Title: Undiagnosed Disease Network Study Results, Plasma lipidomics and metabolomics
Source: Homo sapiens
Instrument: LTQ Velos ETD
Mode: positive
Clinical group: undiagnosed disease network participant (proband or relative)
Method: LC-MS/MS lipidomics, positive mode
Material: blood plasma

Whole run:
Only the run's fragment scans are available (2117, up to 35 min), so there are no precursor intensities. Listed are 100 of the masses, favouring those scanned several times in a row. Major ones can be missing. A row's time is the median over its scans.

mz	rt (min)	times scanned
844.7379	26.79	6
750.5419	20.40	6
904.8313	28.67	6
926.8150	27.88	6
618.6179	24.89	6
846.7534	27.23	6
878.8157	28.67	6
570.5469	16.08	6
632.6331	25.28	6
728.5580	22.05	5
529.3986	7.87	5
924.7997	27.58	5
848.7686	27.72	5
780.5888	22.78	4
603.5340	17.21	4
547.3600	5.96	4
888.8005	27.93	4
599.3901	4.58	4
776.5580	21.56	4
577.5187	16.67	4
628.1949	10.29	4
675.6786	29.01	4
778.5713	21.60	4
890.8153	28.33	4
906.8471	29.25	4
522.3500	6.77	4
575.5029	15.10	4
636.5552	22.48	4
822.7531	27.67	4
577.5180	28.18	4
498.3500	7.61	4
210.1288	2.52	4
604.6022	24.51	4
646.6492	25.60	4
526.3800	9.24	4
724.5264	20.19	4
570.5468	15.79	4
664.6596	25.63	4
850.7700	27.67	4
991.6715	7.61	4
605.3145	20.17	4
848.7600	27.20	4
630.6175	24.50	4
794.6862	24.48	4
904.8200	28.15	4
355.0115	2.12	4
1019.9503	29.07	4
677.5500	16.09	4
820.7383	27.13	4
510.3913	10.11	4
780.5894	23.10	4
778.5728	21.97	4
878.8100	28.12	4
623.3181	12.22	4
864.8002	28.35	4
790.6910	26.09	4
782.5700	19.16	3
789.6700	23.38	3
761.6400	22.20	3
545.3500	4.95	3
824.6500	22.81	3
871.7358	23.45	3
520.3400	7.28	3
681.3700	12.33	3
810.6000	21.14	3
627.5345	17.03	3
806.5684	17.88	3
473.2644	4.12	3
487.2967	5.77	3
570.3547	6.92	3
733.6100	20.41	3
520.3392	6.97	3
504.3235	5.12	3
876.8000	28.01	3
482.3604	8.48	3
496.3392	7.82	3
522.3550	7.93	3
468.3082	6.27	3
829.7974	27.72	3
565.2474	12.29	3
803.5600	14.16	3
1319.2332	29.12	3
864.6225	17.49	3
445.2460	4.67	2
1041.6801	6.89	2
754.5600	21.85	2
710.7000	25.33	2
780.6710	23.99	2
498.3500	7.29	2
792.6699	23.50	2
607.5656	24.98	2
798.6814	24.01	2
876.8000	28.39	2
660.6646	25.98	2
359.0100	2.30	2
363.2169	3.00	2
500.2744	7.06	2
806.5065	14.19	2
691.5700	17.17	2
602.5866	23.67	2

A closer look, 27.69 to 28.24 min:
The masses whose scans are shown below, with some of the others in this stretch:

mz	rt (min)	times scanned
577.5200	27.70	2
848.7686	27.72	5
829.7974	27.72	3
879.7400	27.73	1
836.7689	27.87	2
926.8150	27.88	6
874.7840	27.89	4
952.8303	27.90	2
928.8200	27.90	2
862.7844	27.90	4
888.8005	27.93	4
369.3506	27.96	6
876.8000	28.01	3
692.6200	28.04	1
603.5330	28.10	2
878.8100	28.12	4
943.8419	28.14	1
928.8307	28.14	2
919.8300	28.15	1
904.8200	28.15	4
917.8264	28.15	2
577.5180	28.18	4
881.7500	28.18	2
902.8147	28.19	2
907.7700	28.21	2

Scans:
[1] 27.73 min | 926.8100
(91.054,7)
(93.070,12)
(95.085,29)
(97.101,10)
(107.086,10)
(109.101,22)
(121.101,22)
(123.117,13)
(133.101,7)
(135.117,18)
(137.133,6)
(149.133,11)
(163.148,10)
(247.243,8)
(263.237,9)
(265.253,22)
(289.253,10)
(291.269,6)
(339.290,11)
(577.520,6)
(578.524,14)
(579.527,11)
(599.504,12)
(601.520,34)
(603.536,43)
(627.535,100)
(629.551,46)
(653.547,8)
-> Assigned ions: 629.551 C41H73O4+, 627.535 C41H71O4+. Best ion formula, uncertain: C59H108NO6+.

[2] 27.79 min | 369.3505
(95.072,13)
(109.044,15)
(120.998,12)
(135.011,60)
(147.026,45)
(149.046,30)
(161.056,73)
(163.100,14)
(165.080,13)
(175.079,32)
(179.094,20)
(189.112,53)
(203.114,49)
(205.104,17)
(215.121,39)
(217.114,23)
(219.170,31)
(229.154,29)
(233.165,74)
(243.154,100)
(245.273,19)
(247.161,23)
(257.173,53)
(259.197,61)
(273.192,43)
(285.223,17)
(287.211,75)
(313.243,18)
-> Ion formula C27H45+; adduct and structure open. This scan alone may not settle the call. Some main peaks are unassigned, so the spectrum may be mixed.

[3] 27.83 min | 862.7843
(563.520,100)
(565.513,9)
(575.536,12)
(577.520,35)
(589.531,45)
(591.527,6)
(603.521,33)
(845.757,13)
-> Fragment formulas: 845.757 C54H101O6+, 577.520 C37H69O4+. Ion formula C54H104NO6+; adduct and structure open.

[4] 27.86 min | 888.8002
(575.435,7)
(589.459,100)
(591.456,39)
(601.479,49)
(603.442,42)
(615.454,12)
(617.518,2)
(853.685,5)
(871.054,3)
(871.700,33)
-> Ion formula C56H106NO6+; adduct and structure open. This scan alone may not settle the call. Some main peaks are unassigned, so the spectrum may be mixed.

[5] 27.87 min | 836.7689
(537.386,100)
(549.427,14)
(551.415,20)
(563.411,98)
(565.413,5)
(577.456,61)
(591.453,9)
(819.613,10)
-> Best ion formula, uncertain: C52H102NO6+. Some main peaks are unassigned, so the spectrum may be mixed.

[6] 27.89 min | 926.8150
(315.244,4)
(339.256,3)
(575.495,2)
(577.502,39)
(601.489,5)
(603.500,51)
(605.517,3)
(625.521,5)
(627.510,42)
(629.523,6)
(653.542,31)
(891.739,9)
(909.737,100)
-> Best ion formula, uncertain: C59H108NO6+. This scan alone may not settle the call. Some main peaks are unassigned, so the spectrum may be mixed.

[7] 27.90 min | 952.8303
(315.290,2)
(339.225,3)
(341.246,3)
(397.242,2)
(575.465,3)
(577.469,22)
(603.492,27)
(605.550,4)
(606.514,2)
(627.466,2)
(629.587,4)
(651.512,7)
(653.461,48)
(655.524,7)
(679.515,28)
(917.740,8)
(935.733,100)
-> Best ion formula, uncertain: C61H110NO6+. Some main peaks are unassigned, so the spectrum may be mixed.

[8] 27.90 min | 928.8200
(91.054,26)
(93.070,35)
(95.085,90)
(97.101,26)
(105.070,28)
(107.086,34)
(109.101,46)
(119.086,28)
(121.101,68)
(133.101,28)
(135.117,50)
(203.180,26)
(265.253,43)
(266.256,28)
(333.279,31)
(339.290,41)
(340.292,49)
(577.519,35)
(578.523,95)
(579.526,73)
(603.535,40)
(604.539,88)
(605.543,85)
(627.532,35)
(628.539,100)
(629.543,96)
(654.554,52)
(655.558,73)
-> Ion formula C59H108NO6+; adduct and structure open. What was isolated is the M+2 isotope of that ion. Estimated probability 0.96.

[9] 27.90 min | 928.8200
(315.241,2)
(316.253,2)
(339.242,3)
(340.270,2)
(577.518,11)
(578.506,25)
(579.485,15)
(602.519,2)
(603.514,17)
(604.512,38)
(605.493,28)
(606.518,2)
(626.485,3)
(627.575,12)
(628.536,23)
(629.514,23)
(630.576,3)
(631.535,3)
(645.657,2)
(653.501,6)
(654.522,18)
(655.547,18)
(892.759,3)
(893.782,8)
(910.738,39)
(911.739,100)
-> Best ion formula, uncertain: C59H108NO6+. What was isolated is the M+2 isotope of that ion.

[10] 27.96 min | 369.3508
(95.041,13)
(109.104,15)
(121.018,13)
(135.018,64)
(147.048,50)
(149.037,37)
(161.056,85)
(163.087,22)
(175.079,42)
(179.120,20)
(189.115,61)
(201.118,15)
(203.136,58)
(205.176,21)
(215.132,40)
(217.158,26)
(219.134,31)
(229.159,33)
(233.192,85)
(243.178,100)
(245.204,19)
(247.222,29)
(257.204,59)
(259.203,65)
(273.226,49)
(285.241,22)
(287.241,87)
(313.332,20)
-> Ion formula C27H45+; adduct and structure open. This scan alone may not settle the call. Some main peaks are unassigned, so the spectrum may be mixed.

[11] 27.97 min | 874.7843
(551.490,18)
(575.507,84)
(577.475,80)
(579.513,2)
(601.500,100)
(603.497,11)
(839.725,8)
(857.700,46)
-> Best ion formula, uncertain: C55H104NO6+.

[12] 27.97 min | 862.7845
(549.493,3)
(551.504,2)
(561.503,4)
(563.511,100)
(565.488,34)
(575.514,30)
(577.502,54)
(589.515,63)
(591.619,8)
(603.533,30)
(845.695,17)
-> Best ion formula, uncertain: C54H104NO6+.

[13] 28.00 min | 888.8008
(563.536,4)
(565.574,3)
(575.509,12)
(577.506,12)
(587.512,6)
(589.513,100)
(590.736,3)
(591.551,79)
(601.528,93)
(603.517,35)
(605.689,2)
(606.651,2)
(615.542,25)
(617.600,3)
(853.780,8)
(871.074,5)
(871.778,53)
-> Ion formula C56H106NO6+; adduct and structure open.

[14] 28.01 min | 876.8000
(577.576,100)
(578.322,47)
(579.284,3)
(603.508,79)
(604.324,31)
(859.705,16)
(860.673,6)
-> Best ion formula, uncertain: C55H106NO6+. Some main peaks are unassigned, so the spectrum may be mixed.

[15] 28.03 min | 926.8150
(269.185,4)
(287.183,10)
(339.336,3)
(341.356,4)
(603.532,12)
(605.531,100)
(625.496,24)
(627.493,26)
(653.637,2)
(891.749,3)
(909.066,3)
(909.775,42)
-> Ion formula C59H108NO6+; adduct and structure open. This scan alone may not settle the call. Some main peaks are unassigned, so the spectrum may be mixed.

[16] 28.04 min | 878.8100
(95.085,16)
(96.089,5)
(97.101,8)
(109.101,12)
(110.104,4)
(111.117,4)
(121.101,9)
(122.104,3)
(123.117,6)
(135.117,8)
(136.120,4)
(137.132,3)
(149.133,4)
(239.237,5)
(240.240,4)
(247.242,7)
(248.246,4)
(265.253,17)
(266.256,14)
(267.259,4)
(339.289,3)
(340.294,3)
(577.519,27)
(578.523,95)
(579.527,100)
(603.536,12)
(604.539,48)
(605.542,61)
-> Best ion formula, uncertain: C55H106NO6+. What was isolated is the M+2 isotope of that ion.

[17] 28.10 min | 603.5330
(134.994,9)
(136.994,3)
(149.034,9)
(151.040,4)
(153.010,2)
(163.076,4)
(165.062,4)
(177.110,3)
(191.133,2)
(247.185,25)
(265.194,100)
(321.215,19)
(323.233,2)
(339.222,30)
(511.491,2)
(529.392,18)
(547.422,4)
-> Best ion formula, uncertain: C39H71O4+. This scan alone may not settle the call. Estimated probability 0.78.

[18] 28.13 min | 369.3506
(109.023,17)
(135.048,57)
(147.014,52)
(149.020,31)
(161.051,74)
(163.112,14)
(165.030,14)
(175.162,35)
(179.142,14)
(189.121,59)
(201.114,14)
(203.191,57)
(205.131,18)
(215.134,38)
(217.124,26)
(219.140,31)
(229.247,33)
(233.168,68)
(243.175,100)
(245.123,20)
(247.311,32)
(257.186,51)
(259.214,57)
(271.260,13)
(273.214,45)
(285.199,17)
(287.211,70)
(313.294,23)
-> Ion formula C27H45+; adduct and structure open. This scan alone may not settle the call. Some main peaks are unassigned, so the spectrum may be mixed.

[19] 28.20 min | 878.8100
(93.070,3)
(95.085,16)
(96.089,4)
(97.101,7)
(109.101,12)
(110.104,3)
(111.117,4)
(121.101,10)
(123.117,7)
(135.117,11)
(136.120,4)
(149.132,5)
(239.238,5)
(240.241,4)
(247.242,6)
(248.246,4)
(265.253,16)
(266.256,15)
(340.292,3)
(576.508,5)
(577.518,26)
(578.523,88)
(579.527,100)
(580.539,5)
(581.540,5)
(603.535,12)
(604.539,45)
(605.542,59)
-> Best ion formula, uncertain: C55H106NO6+. What was isolated is the M+2 isotope of that ion.

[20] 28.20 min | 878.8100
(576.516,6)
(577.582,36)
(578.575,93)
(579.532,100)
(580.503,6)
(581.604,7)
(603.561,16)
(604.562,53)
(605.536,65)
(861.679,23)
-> Best ion formula, uncertain: C55H106NO6+. What was isolated is the M+2 isotope of that ion.

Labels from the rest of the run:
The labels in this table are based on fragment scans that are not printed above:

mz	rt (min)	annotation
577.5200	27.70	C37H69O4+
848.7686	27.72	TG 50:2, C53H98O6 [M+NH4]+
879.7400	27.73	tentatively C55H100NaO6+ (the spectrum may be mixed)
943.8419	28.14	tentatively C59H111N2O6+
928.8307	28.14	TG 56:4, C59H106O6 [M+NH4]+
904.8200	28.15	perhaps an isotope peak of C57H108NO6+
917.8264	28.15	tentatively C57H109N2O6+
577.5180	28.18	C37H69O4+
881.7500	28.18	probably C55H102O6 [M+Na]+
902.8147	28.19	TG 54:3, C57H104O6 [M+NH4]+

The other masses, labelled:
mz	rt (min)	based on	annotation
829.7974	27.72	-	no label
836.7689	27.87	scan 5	tentatively C52H102NO6+ (the spectrum may be mixed)
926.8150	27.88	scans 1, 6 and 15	tentatively C59H108NO6+
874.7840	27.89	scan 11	tentatively C55H104NO6+
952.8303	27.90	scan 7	tentatively C61H110NO6+ (the spectrum may be mixed)
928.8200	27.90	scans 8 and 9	perhaps an isotope peak of C59H108NO6+
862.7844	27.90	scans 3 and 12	probably C54H104NO6+
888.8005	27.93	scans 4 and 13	probably C56H106NO6+ (the spectrum may be mixed)
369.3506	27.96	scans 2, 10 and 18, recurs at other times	probably C27H45+ (the spectrum may be mixed) (perhaps background, or a peak's tail)
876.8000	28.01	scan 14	tentatively C55H106NO6+ (the spectrum may be mixed)
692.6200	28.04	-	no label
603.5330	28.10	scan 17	tentatively C39H71O4+
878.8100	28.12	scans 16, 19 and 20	perhaps an isotope peak of C55H106NO6+
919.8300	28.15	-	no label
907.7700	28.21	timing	probably [M+Na]+ of the molecule that gives 902.8147 (TG 54:3)

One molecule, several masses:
- At 28.19 min, 2 masses probably come from one molecule, TG 54:3 (C57H104O6): 902.8147 [M+NH4]+ and 907.7700 [M+Na]+.